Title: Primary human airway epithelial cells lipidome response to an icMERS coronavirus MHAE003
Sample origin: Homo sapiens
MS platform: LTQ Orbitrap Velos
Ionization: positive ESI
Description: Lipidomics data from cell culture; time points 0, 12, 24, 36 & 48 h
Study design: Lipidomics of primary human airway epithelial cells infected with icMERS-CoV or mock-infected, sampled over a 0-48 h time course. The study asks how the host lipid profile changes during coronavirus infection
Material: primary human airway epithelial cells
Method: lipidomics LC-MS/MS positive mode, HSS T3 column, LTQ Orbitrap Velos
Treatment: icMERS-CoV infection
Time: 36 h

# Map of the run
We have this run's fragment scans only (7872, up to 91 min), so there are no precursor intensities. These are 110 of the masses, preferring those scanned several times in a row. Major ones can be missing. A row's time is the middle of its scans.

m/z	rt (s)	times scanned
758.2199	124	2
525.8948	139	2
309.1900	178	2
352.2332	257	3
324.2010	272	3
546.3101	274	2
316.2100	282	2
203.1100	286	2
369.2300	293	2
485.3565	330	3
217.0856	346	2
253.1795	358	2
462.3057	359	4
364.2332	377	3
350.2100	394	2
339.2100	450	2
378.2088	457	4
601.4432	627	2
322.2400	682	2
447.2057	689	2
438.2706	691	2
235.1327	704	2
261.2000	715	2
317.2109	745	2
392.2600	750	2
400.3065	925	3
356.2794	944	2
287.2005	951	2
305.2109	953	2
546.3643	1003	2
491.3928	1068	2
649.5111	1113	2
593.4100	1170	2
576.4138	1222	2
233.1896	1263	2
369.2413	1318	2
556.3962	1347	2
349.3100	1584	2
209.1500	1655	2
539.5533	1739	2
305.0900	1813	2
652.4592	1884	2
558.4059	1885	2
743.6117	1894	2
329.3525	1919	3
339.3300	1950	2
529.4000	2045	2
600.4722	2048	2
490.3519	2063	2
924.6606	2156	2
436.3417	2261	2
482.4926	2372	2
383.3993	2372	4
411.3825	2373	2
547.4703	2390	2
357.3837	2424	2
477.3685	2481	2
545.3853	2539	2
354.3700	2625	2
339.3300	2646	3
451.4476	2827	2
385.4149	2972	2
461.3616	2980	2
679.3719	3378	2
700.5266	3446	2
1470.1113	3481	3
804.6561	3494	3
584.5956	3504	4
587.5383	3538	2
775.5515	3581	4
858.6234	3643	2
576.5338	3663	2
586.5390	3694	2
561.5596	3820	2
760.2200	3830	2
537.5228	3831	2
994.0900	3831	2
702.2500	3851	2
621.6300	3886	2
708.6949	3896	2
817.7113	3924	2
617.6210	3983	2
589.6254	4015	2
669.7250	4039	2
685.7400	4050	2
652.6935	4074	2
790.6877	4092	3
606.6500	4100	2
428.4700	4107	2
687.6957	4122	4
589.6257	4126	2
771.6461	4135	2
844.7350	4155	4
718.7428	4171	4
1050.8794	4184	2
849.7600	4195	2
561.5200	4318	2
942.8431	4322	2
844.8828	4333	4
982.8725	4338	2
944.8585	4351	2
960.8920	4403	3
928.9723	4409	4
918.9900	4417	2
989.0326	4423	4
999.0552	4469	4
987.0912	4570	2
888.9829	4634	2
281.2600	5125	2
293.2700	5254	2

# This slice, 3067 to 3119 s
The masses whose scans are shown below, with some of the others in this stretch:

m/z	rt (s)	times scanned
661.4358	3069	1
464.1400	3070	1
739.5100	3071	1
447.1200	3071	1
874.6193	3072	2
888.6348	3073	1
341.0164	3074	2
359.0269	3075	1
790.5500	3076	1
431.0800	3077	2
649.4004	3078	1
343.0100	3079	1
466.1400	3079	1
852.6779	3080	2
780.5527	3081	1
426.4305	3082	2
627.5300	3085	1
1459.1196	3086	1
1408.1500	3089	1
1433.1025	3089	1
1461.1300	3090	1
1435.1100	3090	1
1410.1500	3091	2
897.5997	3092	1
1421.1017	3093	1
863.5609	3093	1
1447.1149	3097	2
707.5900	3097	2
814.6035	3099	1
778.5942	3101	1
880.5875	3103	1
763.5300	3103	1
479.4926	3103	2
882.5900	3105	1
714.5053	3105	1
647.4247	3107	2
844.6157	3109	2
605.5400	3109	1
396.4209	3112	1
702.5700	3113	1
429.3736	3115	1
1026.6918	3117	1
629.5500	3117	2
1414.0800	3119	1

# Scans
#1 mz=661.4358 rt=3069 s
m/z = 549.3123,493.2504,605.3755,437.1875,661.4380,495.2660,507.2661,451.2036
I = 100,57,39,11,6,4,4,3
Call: Tentative formulas, best first: C42H62O4P+ 0.28. Neutral losses: C4H8 to 605.3755.

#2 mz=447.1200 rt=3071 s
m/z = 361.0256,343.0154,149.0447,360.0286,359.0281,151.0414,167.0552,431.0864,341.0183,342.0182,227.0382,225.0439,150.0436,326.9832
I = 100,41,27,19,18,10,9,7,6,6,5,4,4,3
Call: No annotation.

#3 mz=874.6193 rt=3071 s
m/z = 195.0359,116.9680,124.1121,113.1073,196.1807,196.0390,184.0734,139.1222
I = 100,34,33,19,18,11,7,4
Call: Low-mass fragments fit 124.1121 C8H14N+, 113.1073 C6H13N2+.

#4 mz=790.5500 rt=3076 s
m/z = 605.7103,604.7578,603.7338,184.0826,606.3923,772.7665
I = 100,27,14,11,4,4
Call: Best ion formula, uncertain: C42H79NO10P+. The selected precursor is its M+2 isotope peak.

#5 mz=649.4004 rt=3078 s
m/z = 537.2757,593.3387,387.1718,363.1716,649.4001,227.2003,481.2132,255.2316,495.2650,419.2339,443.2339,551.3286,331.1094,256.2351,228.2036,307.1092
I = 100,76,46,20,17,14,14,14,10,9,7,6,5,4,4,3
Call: Tentative formulas, best first: C40H58O5P+ 0.19. Neutral losses: C4H8 to 593.3387.

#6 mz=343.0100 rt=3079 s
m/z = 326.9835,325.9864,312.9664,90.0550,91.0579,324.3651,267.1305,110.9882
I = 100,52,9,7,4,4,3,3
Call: Likely inorganic or metal-containing ion.

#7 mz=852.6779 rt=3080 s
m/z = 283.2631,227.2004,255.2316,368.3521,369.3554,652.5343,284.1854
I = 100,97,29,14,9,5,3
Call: Likely CCCCCCCCCCCCCCCC(=O)OCCOCCOCCOCCOCCOCCOCCOCCOCCOC(=O)CCCCCCCCCCC or a close isomer (C46H90O12, [M+NH4]+).
Peaks:
227.2004 C14H27O2+
255.2316 C16H31O2+
283.2631 C18H35O2+
368.3521 C23H46NO2+
652.5343 C35H74NO9+

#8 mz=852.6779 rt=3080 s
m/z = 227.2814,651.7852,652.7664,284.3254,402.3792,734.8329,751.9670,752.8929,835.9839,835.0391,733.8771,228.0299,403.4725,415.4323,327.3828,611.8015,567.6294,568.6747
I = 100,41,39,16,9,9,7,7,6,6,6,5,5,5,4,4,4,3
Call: Best ion formula, uncertain: C46H94NO12+. This scan alone may not settle the call. Much of the strong signal is not assigned to this ion.

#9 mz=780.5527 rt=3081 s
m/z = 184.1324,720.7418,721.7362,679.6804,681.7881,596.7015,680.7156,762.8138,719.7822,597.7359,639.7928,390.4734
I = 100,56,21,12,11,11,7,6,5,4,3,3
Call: Likely the lipid PC 36:5 (C44H79NO8P, [M]+). Much of the strong signal is not assigned to this ion.

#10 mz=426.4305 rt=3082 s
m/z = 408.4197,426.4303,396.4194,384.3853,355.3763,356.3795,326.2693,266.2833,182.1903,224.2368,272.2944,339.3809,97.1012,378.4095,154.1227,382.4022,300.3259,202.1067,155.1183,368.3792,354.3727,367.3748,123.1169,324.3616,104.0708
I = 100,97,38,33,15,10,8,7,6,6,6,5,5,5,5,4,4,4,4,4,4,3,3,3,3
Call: Ion C27H56NO2+, likely [M+H]+ of C27H55NO2; structure open.
Peaks:
97.1012 C7H13+
154.1227 C9H16NO+
182.1903 C12H24N+
224.2368 C15H30N+
266.2833 C18H36N+ (loss of C9H20O2)
272.2944 C17H38NO+ (loss of C10H18O)
300.3259 C19H42NO+ (loss of C8H14O)
378.4095 C26H52N+ (loss of CH4O2)
382.4022 C25H52NO+ (loss of C2H4O)
384.3853 C24H50NO2+ (loss of C3H6)
396.4194 C26H54NO+ (loss of CH2O)
408.4197 C27H54NO+ (loss of H2O)
426.4303 precursor

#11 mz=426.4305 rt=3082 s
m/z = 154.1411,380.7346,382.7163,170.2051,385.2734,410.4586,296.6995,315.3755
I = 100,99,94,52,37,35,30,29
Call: Composition C27H56NO2+; not identified further. This scan alone may not settle the call. Much of the strong signal is not assigned to this ion.

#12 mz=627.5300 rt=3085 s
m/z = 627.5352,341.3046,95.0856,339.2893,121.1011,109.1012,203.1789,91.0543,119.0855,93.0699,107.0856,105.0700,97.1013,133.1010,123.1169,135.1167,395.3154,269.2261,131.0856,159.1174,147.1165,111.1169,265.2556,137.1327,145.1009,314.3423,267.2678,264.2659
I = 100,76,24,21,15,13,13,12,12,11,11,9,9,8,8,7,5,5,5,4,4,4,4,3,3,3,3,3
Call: Best ion formula, uncertain: C41H71O4+. This scan alone may not settle the call.
Peaks:
91.0543 C7H7+
93.0699 C7H9+
95.0856 C7H11+
97.1013 C7H13+
105.0700 C8H9+
107.0856 C8H11+
109.1012 C8H13+
111.1169 C8H15+
119.0855 C9H11+
121.1011 C9H13+
123.1169 C9H15+
131.0856 C10H11+
133.1010 C10H13+
135.1167 C10H15+
137.1327 C10H17+
145.1009 C11H13+
147.1165 C11H15+
159.1174 C12H15+
203.1789 C15H23+
269.2261 C20H29+
339.2893 C21H39O3+
341.3046 C21H41O3+
395.3154 C24H43O4+
627.5352 precursor

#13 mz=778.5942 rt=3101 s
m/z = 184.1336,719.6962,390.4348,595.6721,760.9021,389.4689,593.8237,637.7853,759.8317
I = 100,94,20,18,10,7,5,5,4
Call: Best ion formula, uncertain: C42H85NO9P+. This scan alone may not settle the call. Much of the strong signal is not assigned to this ion.

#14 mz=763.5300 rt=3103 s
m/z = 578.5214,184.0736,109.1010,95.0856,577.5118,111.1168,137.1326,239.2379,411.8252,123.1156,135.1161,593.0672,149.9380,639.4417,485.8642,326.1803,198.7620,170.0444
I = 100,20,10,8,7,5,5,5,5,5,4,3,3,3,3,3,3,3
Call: Low-mass fragments fit 111.1168 C8H15+, 109.1010 C8H13+, 95.0856 C7H11+.

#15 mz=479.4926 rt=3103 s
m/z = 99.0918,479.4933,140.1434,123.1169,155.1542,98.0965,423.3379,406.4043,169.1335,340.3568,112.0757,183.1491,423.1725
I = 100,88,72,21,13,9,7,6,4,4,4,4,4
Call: Ion C31H63N2O+, likely [M+H]+ of C31H62N2O; structure open.
Ranked candidates for C31H62N2O [M+H]+:
18% CCCCCCCCCCCCCCCCCCCCCC(=O)NC1CC(C)(C)NC(C)(C)C1 (in silico)
82% none of these
Peaks:
98.0965 C6H12N+
99.0918 C5H11N2+
123.1169 C9H15+
140.1434 C9H18N+
155.1542 C9H19N2+
169.1335 C9H17N2O+
406.4043 C27H52NO+ (loss of C4H11N)
479.4933 precursor

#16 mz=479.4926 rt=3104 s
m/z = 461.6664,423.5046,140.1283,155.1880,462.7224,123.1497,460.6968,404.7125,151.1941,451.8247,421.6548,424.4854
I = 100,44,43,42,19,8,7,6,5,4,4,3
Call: Composition C31H63N2O+; not identified further. This scan alone may not settle the call. Much of the strong signal is not assigned to this ion.

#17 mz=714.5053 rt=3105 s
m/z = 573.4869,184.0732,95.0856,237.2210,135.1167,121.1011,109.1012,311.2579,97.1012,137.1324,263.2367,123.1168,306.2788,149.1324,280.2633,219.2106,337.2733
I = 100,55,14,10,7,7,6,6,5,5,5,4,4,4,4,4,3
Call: Composition C39H73NO8P+; not identified further. Class: Glycerophospholipids.
Peaks:
95.0856 C7H11+
97.1012 C7H13+
109.1012 C8H13+
121.1011 C9H13+
123.1168 C9H15+
135.1167 C10H15+
137.1324 C10H17+
184.0732 C5H15NO4P+
237.2210 C16H29O+
263.2367 C18H31O+
311.2579 C19H35O3+
573.4869 C37H65O4+ (loss of C2H8NO4P)

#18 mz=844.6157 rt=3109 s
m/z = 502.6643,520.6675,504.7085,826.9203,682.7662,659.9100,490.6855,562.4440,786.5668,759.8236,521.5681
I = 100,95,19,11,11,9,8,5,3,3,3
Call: Composition C46H86NO12+; not identified further. This scan alone may not settle the call. Much of the strong signal is not assigned to this ion.

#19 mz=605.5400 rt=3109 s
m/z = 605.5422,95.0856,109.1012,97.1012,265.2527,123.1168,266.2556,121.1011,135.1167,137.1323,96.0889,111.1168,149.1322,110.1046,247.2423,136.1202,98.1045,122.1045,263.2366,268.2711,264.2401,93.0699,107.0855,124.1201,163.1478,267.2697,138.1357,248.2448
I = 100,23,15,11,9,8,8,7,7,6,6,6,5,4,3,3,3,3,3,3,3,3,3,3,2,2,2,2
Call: Tentative formulas, best first: C39H74O2P+ 0.52; C41H69N2O+ 0.48. Top candidate: [M+H]+ of C39H73O2P. Low-mass fragments fit 163.1478 C12H19+, 149.1322 C11H17+, 137.1323 C10H17+, 135.1167 C10H15+, 123.1168 C9H15+, 121.1011 C9H13+, 111.1168 C8H15+, 109.1012 C8H13+, 107.0855 C8H11+, 97.1012 C7H13+, 95.0856 C7H11+, 93.0699 C7H9+.

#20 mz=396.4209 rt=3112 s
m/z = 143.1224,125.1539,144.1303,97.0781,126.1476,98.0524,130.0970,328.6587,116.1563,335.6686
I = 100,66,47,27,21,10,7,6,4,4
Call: Best ion formula, uncertain: C26H54NO+. This scan alone may not settle the call. Much of the strong signal is not assigned to this ion.

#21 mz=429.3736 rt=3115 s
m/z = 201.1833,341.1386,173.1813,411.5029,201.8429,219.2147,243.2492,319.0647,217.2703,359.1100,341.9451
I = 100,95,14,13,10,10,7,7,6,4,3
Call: Likely siloxane background ion. This scan alone may not settle the call.

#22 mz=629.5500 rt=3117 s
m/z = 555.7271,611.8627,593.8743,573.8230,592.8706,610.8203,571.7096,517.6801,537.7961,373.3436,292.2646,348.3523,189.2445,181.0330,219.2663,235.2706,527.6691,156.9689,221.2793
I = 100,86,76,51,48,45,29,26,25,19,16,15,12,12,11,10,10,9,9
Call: Composition C41H73O4+; not identified further. This scan alone may not settle the call.

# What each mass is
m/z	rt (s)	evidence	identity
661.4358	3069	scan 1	unknown
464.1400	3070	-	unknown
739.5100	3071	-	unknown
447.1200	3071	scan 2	unknown
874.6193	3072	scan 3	unknown
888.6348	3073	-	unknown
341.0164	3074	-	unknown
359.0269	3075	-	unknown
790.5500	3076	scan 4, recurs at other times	perhaps an isotope peak of C42H79NO10P+ (perhaps background, or a peak's tail)
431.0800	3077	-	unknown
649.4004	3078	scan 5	unknown
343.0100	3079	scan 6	probably an inorganic or metal-containing ion
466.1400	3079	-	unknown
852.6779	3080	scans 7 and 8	likely CCCCCCCCCCCCCCCC(=O)OCCOCCOCCOCCOCCOCCOCCOCCOCCOC(=O)CCCCCCCCCCC or an isomer, C46H90O12 [M+NH4]+, usually a lab contaminant
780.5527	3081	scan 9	likely PC 36:5, C44H79NO8P [M]+ (the spectrum may be mixed)
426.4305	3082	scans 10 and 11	probably C27H55NO2 [M+H]+
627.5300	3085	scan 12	tentatively C41H71O4+
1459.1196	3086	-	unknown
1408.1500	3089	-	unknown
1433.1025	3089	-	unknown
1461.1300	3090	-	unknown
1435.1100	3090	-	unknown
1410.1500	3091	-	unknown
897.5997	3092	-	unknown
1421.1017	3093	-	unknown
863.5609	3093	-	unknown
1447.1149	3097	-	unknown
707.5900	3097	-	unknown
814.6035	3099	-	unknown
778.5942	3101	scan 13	tentatively C42H85NO9P+ (the spectrum may be mixed)
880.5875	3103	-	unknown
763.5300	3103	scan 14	unknown
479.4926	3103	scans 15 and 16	probably C31H62N2O [M+H]+
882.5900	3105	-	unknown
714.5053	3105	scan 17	C39H73NO8P+
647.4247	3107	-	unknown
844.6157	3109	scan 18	probably C46H86NO12+ (the spectrum may be mixed)
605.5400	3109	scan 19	unknown
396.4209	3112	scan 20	tentatively C26H54NO+ (the spectrum may be mixed)
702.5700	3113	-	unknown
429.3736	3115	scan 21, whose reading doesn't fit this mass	unknown
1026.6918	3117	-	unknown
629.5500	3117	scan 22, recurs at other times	probably C41H73O4+ (perhaps background, or a peak's tail)
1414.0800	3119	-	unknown